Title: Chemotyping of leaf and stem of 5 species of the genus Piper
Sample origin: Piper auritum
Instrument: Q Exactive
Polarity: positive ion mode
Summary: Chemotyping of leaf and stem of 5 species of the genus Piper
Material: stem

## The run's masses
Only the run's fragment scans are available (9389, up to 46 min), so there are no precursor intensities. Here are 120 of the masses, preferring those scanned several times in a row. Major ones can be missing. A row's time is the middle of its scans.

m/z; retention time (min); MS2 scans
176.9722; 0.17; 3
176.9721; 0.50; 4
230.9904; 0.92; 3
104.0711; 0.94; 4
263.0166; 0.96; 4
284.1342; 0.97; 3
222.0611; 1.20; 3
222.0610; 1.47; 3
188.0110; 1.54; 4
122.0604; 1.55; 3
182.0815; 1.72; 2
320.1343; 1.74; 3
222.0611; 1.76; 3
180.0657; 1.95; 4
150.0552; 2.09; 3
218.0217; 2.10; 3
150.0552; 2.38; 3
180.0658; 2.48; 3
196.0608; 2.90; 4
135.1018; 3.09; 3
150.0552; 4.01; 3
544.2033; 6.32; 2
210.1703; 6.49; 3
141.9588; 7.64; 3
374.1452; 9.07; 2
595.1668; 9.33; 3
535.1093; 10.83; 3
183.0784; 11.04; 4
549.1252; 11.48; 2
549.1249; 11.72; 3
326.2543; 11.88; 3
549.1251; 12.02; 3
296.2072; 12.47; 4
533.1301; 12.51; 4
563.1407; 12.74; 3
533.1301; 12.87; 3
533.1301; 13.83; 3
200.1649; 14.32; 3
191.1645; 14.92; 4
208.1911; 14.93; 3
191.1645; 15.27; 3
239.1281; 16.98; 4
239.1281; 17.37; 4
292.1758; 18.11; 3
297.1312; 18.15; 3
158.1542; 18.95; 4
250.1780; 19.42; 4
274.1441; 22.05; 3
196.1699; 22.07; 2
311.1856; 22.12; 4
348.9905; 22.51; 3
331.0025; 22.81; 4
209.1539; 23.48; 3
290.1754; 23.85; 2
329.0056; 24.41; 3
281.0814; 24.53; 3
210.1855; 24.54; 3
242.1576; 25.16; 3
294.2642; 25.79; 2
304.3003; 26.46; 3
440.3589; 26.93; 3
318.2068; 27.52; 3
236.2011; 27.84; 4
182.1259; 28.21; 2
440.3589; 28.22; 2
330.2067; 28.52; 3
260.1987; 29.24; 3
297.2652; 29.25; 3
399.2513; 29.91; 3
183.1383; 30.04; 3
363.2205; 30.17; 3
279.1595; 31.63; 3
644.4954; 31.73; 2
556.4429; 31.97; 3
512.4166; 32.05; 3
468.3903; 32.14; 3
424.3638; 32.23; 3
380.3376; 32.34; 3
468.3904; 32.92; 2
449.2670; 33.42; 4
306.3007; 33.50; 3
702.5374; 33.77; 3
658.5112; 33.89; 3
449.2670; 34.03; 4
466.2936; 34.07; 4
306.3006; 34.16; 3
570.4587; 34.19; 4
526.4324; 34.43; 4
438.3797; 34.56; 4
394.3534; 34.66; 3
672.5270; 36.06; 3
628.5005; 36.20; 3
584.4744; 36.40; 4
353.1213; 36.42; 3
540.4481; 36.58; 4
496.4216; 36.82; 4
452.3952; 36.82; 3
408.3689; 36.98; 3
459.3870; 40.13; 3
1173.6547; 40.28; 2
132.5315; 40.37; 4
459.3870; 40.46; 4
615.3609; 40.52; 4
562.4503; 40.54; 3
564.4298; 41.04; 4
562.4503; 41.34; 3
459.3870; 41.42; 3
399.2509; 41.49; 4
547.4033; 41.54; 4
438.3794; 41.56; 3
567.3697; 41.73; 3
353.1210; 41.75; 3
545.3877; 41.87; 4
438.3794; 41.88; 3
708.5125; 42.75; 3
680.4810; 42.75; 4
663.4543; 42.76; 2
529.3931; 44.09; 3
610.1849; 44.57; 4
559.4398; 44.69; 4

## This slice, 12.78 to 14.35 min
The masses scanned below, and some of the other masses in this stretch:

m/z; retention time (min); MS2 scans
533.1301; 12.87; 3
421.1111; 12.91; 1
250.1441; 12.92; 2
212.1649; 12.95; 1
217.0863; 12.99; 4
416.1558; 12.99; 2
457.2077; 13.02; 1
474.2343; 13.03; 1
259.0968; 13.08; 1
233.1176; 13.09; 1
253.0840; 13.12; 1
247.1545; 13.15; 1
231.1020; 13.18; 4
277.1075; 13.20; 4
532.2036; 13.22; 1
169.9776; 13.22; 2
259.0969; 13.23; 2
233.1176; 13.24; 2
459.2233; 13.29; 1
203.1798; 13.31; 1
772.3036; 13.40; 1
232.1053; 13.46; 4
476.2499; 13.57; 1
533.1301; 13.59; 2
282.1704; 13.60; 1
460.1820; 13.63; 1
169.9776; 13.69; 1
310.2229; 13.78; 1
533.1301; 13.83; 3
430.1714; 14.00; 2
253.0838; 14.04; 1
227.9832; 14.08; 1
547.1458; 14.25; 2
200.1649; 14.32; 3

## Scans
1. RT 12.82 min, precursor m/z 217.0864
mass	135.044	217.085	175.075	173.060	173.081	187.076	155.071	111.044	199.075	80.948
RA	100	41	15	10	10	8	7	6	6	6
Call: The ion is C13H13O3+. Class: Benzodioxoles.
Fragment ions:
  111.044 C6H7O2+
  135.044 C8H7O2+ loss of C5H6O
  173.060 C11H9O2+ loss of C2H4O
  175.075 C11H11O2+ loss of C2H2O
  187.076 C12H11O2+ loss of CH2O
  199.075 C13H11O2+ loss of H2O
  217.085 C13H13O3+ (precursor)

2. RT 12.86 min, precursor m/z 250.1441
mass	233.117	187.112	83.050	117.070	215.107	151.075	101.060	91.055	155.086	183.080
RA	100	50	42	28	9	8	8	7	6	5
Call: [M+NH4]+ of C14H16O3: Dihydrokavain, COC1=CC(=O)OC(CCc2ccccc2)C1. Class: Kavalactones.
Fragment ions:
  83.050 C5H7O+
  91.055 C7H7+ benzyl/tropylium
  101.060 C5H9O2+
  117.070 C9H9+
  151.075 C9H11O2+ loss of C5H9NO
  155.086 C12H11+
  183.080 C13H11O+
  187.112 C13H15O+ loss of CH5NO2
  215.107 C14H15O2+ loss of H2O + NH3
  233.117 C14H17O3+ loss of NH3
Possible structures for C14H16O3 [M+NH4]+ (probability):
  Dihydrokavain, COC1=CC(=O)OC(CCc2ccccc2)C1: 0.91
  something else: 0.09

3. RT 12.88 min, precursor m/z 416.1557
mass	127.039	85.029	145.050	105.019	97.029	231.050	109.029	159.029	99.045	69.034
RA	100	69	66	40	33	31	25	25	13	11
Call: Ion C18H26NO10+, likely [M+NH4]+ of C18H22O10; structure open.
Fragment ions:
  69.034 C4H5O+
  85.029 C4H5O2+
  97.029 C5H5O2+
  99.045 C5H7O2+
  105.019 C3H5O4+
  109.029 C6H5O2+
  127.039 C6H7O3+
  145.050 C6H9O4+
  159.029 C6H7O5+
  231.050 C9H11O7+

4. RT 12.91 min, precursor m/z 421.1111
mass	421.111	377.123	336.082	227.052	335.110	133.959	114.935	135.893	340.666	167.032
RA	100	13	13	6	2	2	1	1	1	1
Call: Appears at about the same time as scan 3, and the two masses fit one molecule, C18H22O10, as [M+NH4]+ there and [M+Na]+ here. So this ion is probably C18H22NaO10+.

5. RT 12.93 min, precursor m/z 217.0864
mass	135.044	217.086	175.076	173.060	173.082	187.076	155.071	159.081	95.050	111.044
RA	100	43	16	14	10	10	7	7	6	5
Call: The ion is C13H13O3+. Class: Benzodioxoles.
Fragment ions:
  95.050 C6H7O+
  111.044 C6H7O2+
  135.044 C8H7O2+ loss of C5H6O
  159.081 C11H11O+ loss of C2H2O2
  173.060 C11H9O2+ loss of C2H4O
  175.076 C11H11O2+ loss of C2H2O
  187.076 C12H11O2+ loss of CH2O
  217.086 C13H13O3+ (precursor)

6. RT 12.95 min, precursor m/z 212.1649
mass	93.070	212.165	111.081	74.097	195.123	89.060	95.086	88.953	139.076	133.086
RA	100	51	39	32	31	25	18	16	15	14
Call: The ion is C12H22NO2+.
Fragment ions:
  74.097 C4H12N+
  93.070 C7H9+
  95.086 C7H11+
  111.081 C7H11O+
  139.076 C8H11O2+ loss of C4H11N
  212.165 C12H22NO2+ (precursor)

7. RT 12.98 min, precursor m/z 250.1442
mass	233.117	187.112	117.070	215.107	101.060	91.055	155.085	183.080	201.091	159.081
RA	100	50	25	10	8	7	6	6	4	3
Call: The ion is C14H20NO3+. Class: Kavalactones.
Fragment ions:
  91.055 C7H7+
  101.060 C5H9O2+
  117.070 C9H9+
  155.085 C12H11+
  183.080 C13H11O+
  187.112 C13H15O+ loss of CH5NO2
  215.107 C14H15O2+ loss of H2O + NH3
  233.117 C14H17O3+ loss of NH3

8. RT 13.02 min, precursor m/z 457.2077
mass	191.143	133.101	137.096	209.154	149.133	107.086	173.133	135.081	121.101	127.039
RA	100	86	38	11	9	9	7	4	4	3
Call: The ion is C22H33O10+. Class: Fatty Acyls.
Fragment ions:
  107.086 C8H11+
  133.101 C10H13+
  135.081 C9H11O+
  137.096 C9H13O+
  149.133 C11H17+
  173.133 C13H17+
  191.143 C13H19O+
  209.154 C13H21O2+

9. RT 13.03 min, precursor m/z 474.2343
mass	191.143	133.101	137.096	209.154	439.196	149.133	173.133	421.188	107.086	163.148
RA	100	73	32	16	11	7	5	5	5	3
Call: Ion C22H36NO10+, likely [M+NH4]+ of C22H32O10; structure open. Class: Fatty Acyls.
Fragment ions:
  107.086 C8H11+
  133.101 C10H13+
  137.096 C9H13O+
  149.133 C11H17+
  173.133 C13H17+
  191.143 C13H19O+
  209.154 C13H21O2+
  439.196 C22H31O9+ loss of H2O + NH3
Possible structures for C22H32O10 [M+NH4]+ (probability):
  CC1=CC(=O)CC(C)(C)C1C=CC(C)OC1OC(COC(=O)CC(=O)O)C(O)C(O)C1O (in silico): 0.18
  something else: 0.82

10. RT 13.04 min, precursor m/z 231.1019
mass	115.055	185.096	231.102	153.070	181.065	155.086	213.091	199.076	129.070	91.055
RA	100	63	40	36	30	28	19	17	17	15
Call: C14H14O3, seen as [M+H]+. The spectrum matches Kawain, C(=CC1CC(OC)=CC(=O)O1)c1ccccc1 (MSI level 2).
Fragment ions:
  91.055 C7H7+ benzyl/tropylium
  115.055 C9H7+
  129.070 C10H9+
  153.070 C12H9+ loss of C2H6O3
  155.086 C12H11+ loss of C2H4O3
  181.065 C13H9O+
  185.096 C13H13O+ loss of CH2O2
  199.076 C13H11O2+ loss of CH4O
  213.091 C14H13O2+ loss of H2O
  231.102 C14H15O3+ (precursor)

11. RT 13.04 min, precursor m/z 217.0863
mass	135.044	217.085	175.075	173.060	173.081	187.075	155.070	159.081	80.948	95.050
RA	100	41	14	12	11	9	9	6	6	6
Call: The ion is C13H13O3+. Class: Benzodioxoles.
Fragment ions:
  95.050 C6H7O+
  135.044 C8H7O2+ loss of C5H6O
  159.081 C11H11O+ loss of C2H2O2
  173.060 C11H9O2+ loss of C2H4O
  175.075 C11H11O2+ loss of C2H2O
  187.075 C12H11O2+ loss of CH2O
  217.085 C13H13O3+ (precursor)

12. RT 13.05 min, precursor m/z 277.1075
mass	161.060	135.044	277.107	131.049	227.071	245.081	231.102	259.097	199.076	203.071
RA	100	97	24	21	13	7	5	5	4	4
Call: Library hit: 7,8-dihydromethysticin; C15H16O5; [M+H]+; COC1=CC(=O)OC(CCc2ccc3c(c2)OCO3)C1.
Fragment ions:
  131.049 C9H7O+
  135.044 C8H7O2+ methylenedioxybenzyl or methoxybenzoyl
  161.060 C10H9O2+
  199.076 C13H11O2+ loss of C2H6O3
  203.071 C12H11O3+ loss of C3H6O2
  227.071 C14H11O3+
  231.102 C14H15O3+ loss of CH2O2
  245.081 C14H13O4+ loss of CH4O
  259.097 C15H15O4+ loss of H2O
  277.107 C15H17O5+ (precursor)

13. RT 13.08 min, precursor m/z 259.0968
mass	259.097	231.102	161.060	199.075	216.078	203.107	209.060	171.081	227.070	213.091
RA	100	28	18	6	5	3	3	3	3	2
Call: C15H14O4, seen as [M+H]+. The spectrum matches Yangonin, C(=Cc1cc(OC)cc(=O)o1)c1ccc(OC)cc1 (MSI level 2). Class: Phenylpropanoids and polyketides > Kavalactones.
Fragment ions:
  161.060 C10H9O2+ loss of C5H6O2
  171.081 C12H11O+ loss of C3H4O3
  199.075 C13H11O2+ loss of C2H4O2
  203.107 C13H15O2+ loss of C2O2
  209.060 C14H9O2+
  213.091 C14H13O2+ loss of CH2O2
  216.078 C13H12O3+•
  227.070 C14H11O3+ loss of CH4O
  231.102 C14H15O3+ loss of CO
  259.097 C15H15O4+ (precursor)

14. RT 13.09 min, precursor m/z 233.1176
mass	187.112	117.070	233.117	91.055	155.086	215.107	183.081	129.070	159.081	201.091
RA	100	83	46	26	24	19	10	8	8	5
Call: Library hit: Dihydrokavain; C14H16O3; [M+H]+; COC1=CC(=O)OC(CCc2ccccc2)C1. Compound class: Phenylpropanoids and polyketides > Kavalactones.
Fragment ions:
  91.055 C7H7+ benzyl/tropylium
  117.070 C9H9+
  129.070 C10H9+
  155.086 C12H11+ loss of C2H6O3
  159.081 C11H11O+ loss of C3H6O2
  183.081 C13H11O+
  187.112 C13H15O+ loss of CH2O2
  201.091 C13H13O2+ loss of CH4O
  215.107 C14H15O2+ loss of H2O
  233.117 C14H17O3+ (precursor)

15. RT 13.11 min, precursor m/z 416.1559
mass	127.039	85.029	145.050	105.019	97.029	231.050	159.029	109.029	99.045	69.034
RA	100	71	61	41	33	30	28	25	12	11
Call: Ion C18H26NO10+, likely [M+NH4]+ of C18H22O10; structure open.
Fragment ions:
  69.034 C4H5O+
  85.029 C4H5O2+
  97.029 C5H5O2+
  99.045 C5H7O2+
  105.019 C3H5O4+
  109.029 C6H5O2+
  127.039 C6H7O3+
  145.050 C6H9O4+
  159.029 C6H7O5+
  231.050 C9H11O7+

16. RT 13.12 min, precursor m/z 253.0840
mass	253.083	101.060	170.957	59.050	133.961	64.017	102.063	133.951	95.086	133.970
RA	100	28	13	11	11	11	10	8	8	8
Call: The ion is C14H14NaO3+. This ion alone may not settle the call.

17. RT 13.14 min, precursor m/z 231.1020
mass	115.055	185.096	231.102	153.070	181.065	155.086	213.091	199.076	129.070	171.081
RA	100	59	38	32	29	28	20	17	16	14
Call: Putatively Kawain (C14H14O3, [M+H]+): COC1=CC(=O)OC(C=Cc2ccccc2)C1.
Fragment ions:
  115.055 C9H7+
  129.070 C10H9+
  153.070 C12H9+ loss of C2H6O3
  155.086 C12H11+ loss of C2H4O3
  171.081 C12H11O+ loss of C2H4O2
  181.065 C13H9O+
  185.096 C13H13O+ loss of CH2O2
  199.076 C13H11O2+ loss of CH4O
  213.091 C14H13O2+ loss of H2O
  231.102 C14H15O3+ (precursor)

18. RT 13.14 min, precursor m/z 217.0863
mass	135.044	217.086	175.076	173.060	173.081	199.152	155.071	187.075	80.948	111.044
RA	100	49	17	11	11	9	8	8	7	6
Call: The ion is C13H13O3+. Class: Benzodioxoles.
Fragment ions:
  111.044 C6H7O2+
  135.044 C8H7O2+ loss of C5H6O
  173.060 C11H9O2+ loss of C2H4O
  175.076 C11H11O2+ loss of C2H2O
  187.075 C12H11O2+ loss of CH2O
  217.086 C13H13O3+ (precursor)

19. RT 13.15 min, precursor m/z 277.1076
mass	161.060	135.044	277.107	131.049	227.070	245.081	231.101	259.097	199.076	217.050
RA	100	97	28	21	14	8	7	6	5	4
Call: [M+H]+ of 7,8-dihydromethysticin (C15H16O5); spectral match. O1COc2cc(CCC3CC(OC)=CC(=O)O3)ccc21.
Fragment ions:
  131.049 C9H7O+
  135.044 C8H7O2+ methylenedioxybenzyl or methoxybenzoyl
  161.060 C10H9O2+
  199.076 C13H11O2+ loss of C2H6O3
  217.050 C12H9O4+ loss of C3H8O
  227.070 C14H11O3+
  231.101 C14H15O3+ loss of CH2O2
  245.081 C14H13O4+ loss of CH4O
  259.097 C15H15O4+ loss of H2O
  277.107 C15H17O5+ (precursor)

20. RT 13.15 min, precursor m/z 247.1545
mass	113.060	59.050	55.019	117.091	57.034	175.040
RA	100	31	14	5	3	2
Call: Ion C12H23O5+, likely [M+H]+ of C12H22O5; structure open.
Fragment ions:
  55.019 C3H3O+
  59.050 C3H7O+
  113.060 C6H9O2+
  117.091 C6H13O2+

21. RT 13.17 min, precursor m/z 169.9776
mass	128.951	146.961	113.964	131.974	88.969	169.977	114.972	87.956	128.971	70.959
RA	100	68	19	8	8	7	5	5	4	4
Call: Reads as inorganic or metal-containing ion.

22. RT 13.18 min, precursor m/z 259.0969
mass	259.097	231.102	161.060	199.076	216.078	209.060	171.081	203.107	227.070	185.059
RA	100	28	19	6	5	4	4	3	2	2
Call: C15H14O4, seen as [M+H]+. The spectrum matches Yangonin, COc1ccc(C=Cc2cc(OC)cc(=O)o2)cc1 (MSI level 2).
Fragment ions:
  161.060 C10H9O2+ loss of C5H6O2
  171.081 C12H11O+ loss of C3H4O3
  185.059 C12H9O2+ loss of C3H6O2
  199.076 C13H11O2+ loss of C2H4O2
  203.107 C13H15O2+ loss of C2O2
  209.060 C14H9O2+
  216.078 C13H12O3+•
  227.070 C14H11O3+ loss of CH4O
  231.102 C14H15O3+ loss of CO
  259.097 C15H15O4+ (precursor)

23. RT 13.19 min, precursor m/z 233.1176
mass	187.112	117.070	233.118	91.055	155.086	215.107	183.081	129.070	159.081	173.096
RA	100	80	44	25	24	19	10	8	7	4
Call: [M+H]+, C14H16O3, COC1=CC(=O)OC(CCc2ccccc2)C1, Dihydrokavain [level 2].
Fragment ions:
  91.055 C7H7+ benzyl/tropylium
  117.070 C9H9+
  129.070 C10H9+
  155.086 C12H11+ loss of C2H6O3
  159.081 C11H11O+ loss of C3H6O2
  173.096 C12H13O+ loss of C2H4O2
  183.081 C13H11O+
  187.112 C13H15O+ loss of CH2O2
  215.107 C14H15O2+ loss of H2O
  233.118 C14H17O3+ (precursor)

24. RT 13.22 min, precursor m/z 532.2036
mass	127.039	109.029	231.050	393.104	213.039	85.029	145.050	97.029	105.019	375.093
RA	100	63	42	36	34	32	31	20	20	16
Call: Ion C23H34NO13+, likely [M+NH4]+ of C23H30O13; structure open.
Fragment ions:
  85.029 C4H5O2+
  97.029 C5H5O2+
  105.019 C3H5O4+
  109.029 C6H5O2+
  127.039 C6H7O3+
  145.050 C6H9O4+
  213.039 C9H9O6+
  231.050 C9H11O7+
  375.093 C15H19O11+
  393.104 C15H21O12+

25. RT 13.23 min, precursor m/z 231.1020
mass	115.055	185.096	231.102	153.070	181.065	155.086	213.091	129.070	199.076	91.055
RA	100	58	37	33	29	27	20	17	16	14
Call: Kawain, C14H14O3, [M+H]+, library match (level 2). SMILES COC1=CC(=O)OC(C=Cc2ccccc2)C1. Compound class: Kavalactones.
Fragment ions:
  91.055 C7H7+ benzyl/tropylium
  115.055 C9H7+
  129.070 C10H9+
  153.070 C12H9+ loss of C2H6O3
  155.086 C12H11+ loss of C2H4O3
  181.065 C13H9O+
  185.096 C13H13O+ loss of CH2O2
  199.076 C13H11O2+ loss of CH4O
  213.091 C14H13O2+ loss of H2O
  231.102 C14H15O3+ (precursor)

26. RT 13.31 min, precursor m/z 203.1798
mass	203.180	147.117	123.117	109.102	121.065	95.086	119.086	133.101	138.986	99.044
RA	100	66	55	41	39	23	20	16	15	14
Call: The ion is C15H23+.
Fragment ions:
  95.086 C7H11+
  109.102 C8H13+ loss of C7H10
  119.086 C9H11+ loss of C6H12
  123.117 C9H15+ loss of C6H8
  133.101 C10H13+ loss of C5H10
  147.117 C11H15+ loss of C4H8
  203.180 C15H23+ (precursor)

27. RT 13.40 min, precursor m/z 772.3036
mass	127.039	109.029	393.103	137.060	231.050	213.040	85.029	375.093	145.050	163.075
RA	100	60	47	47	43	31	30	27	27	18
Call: Tentative composition C35H50NO18+.
Fragment ions:
  85.029 C4H5O2+
  109.029 C6H5O2+
  127.039 C6H7O3+
  137.060 C8H9O2+
  145.050 C6H9O4+
  163.075 C10H11O2+
  213.040 C9H9O6+
  231.050 C9H11O7+
  375.093 C15H19O11+
  393.103 C15H21O12+

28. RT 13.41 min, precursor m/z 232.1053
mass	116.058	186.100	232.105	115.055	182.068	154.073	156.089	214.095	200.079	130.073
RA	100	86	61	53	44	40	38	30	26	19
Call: The ion is C14H15O3+. What was isolated is the M+1 isotope of that ion.

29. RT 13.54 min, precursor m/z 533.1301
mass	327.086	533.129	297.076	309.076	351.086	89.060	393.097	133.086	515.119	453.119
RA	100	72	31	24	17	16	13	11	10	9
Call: [M+H]+ of C25H24O13; a weak lead is COc1ccc(-c2cc(=O)c3c(O)c(C4OC(COC(=O)CC(=O)O)C(O)C(O)C4O)c(O)cc3o2)cc1 or something close to it.
Fragment ions:
  89.060 C4H9O2+
  133.086 C6H13O3+
  297.076 C17H13O5+
  309.076 C18H13O5+
  327.086 C18H15O6+
  351.086 C20H15O6+
  393.097 C22H17O7+
  453.119 C24H21O9+ loss of CH4O4
  515.119 C25H23O12+ loss of H2O
  533.129 C25H25O13+ (precursor)

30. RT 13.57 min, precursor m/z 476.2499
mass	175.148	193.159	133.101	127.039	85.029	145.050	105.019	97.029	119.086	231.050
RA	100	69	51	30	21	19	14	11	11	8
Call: Ion C22H38NO10+, likely [M+NH4]+ of C22H34O10; structure open.
Fragment ions:
  85.029 C4H5O2+
  97.029 C5H5O2+
  105.019 C3H5O4+
  119.086 C9H11+
  127.039 C6H7O3+
  133.101 C10H13+
  145.050 C6H9O4+
  175.148 C13H19+
  193.159 C13H21O+
  231.050 C9H11O7+
Possible structures for C22H34O10 [M+NH4]+ (probability):
  CC1=CC(=O)CC(C)(C)C1CCC(C)OC1OC(COC(=O)CC(=O)O)C(O)C(O)C1O: 0.38
  CC(=O)CCC1=C(C)CC(OC2OC(COC(=O)CC(=O)O)C(O)C(O)C2O)CC1(C)C (in silico): 0.04
  something else: 0.58

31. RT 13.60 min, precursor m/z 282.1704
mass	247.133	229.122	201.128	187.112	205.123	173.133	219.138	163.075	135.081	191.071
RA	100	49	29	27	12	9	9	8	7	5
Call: The ion is C15H24NO4+.
Fragment ions:
  135.081 C9H11O+
  163.075 C10H11O2+
  173.133 C13H17+
  187.112 C13H15O+
  201.128 C14H17O+
  205.123 C13H17O2+ loss of C2H7NO2
  219.138 C14H19O2+ loss of CH5NO2
  229.122 C15H17O2+ loss of 2 H2O + NH3
  247.133 C15H19O3+ loss of H2O + NH3

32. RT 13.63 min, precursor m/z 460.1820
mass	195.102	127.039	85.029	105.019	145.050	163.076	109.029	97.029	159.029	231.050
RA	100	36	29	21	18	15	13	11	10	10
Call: Ion C20H30NO11+, likely [M+NH4]+ of C20H26O11; structure open.
Fragment ions:
  85.029 C4H5O2+
  97.029 C5H5O2+
  105.019 C3H5O4+
  109.029 C6H5O2+
  127.039 C6H7O3+
  145.050 C6H9O4+
  159.029 C6H7O5+
  163.076 C10H11O2+
  195.102 C11H15O3+
  231.050 C9H11O7+
Possible structures for C20H26O11 [M+NH4]+ (probability):
  C=CCc1cc(OC)c(OC2OC(COC(=O)CC(=O)O)C(O)C(O)C2O)c(OC)c1 (in silico): 0.11
  something else: 0.89

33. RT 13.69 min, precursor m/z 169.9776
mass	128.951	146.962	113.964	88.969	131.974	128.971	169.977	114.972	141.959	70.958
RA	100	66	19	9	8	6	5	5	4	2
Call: Reads as inorganic or metal-containing ion.

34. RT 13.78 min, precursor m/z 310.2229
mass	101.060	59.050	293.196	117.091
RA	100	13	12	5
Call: Ion C14H32NO6+, likely [M+NH4]+ of C14H28O6; structure open.
Fragment ions:
  59.050 C3H7O+
  101.060 C5H9O2+
  117.091 C6H13O2+
  293.196 C14H29O6+ loss of NH3

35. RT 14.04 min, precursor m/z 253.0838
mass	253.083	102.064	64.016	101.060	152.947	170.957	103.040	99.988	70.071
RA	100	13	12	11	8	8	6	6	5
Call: The ion is C14H14NaO3+. This ion alone may not settle the call.

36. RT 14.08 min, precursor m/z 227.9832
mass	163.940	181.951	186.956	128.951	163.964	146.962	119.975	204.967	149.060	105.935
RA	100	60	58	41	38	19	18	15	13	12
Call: Reads as inorganic or metal-containing ion.

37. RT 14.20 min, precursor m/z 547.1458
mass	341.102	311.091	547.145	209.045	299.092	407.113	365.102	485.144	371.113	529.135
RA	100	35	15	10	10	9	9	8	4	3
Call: Ion C26H27O13+, likely [M+H]+ of C26H26O13; structure open.
Fragment ions:
  209.045 C10H9O5+
  299.092 C17H15O5+
  311.091 C18H15O5+
  341.102 C19H17O6+
  365.102 C21H17O6+
  407.113 C23H19O7+
  485.144 C25H25O10+ loss of CH2O3
  547.145 C26H27O13+ (precursor)

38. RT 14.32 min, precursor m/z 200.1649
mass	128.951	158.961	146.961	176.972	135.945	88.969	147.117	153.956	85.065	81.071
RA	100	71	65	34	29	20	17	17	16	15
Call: Tentative composition C11H22NO2+. Much of the strong signal is not assigned to this ion.

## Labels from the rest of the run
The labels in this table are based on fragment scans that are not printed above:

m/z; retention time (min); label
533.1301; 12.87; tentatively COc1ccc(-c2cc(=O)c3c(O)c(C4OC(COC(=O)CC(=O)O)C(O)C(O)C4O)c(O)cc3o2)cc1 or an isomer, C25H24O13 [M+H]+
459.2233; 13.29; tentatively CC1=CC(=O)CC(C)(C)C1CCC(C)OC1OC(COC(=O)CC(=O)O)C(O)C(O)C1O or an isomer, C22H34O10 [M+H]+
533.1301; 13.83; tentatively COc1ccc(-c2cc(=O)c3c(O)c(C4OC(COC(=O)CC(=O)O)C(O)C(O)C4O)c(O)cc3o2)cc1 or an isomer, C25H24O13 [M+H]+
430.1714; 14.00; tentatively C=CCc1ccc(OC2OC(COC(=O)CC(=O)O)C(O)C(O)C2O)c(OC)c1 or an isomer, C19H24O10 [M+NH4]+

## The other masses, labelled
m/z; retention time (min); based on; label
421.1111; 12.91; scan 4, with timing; probably [M+Na]+ of the molecule that gives 416.1558 (C18H22O10)
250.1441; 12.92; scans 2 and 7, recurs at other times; Dihydrokavain, C14H16O3 [M+NH4]+ (perhaps background, or a peak's tail)
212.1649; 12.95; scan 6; C12H22NO2+
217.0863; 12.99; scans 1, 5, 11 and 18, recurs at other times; C13H13O3+ (perhaps background, or a peak's tail)
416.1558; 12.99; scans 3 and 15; probably C18H22O10 [M+NH4]+
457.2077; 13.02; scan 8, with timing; probably [M+H]+ of the molecule that gives 474.2343 (C22H32O10)
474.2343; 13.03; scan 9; probably C22H32O10 [M+NH4]+
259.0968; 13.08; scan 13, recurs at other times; putatively Yangonin, C15H14O4 [M+H]+ (perhaps background, or a peak's tail)
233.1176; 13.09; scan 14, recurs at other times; putatively Dihydrokavain, C14H16O3 [M+H]+ (perhaps background, or a peak's tail)
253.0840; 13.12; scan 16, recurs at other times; probably C14H14NaO3+ (perhaps background, or a peak's tail)
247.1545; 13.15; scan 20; probably C12H22O5 [M+H]+
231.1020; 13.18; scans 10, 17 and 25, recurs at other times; putatively Kawain, C14H14O3 [M+H]+ (perhaps background, or a peak's tail)
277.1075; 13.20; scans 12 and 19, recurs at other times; putatively 7,8-dihydromethysticin, C15H16O5 [M+H]+ (perhaps background, or a peak's tail)
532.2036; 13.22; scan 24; probably C23H30O13 [M+NH4]+
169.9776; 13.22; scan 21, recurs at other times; probably an inorganic or metal-containing ion (perhaps background, or a peak's tail)
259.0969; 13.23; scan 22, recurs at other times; putatively Yangonin, C15H14O4 [M+H]+ (perhaps background, or a peak's tail)
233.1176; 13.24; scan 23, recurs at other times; putatively Dihydrokavain, C14H16O3 [M+H]+ (perhaps background, or a peak's tail)
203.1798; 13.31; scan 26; C15H23+
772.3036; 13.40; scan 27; tentatively C35H50NO18+
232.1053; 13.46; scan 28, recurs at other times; perhaps an isotope peak of C14H15O3+ (perhaps background, or a peak's tail)
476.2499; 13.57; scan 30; probably C22H34O10 [M+NH4]+
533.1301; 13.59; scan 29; tentatively COc1ccc(-c2cc(=O)c3c(O)c(C4OC(COC(=O)CC(=O)O)C(O)C(O)C4O)c(O)cc3o2)cc1 or an isomer, C25H24O13 [M+H]+
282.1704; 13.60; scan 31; C15H24NO4+
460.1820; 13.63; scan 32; probably C20H26O11 [M+NH4]+
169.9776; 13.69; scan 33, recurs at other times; probably an inorganic or metal-containing ion (perhaps background, or a peak's tail)
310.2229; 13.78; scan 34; probably C14H28O6 [M+NH4]+
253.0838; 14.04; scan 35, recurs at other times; probably C14H14NaO3+ (perhaps background, or a peak's tail)
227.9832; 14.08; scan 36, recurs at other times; probably an inorganic or metal-containing ion (perhaps background, or a peak's tail)
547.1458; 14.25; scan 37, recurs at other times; probably C26H26O13 [M+H]+ (perhaps background, or a peak's tail)
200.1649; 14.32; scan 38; tentatively C11H22NO2+ (the spectrum may be mixed)

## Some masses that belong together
- At 12.99 min, 2 masses probably come from one molecule, C18H22O10: 416.1558 [M+NH4]+ and 421.1111 [M+Na]+.
- At 13.03 min, 2 masses probably come from one molecule, C22H32O10: 474.2343 [M+NH4]+ and 457.2077 [M+H]+.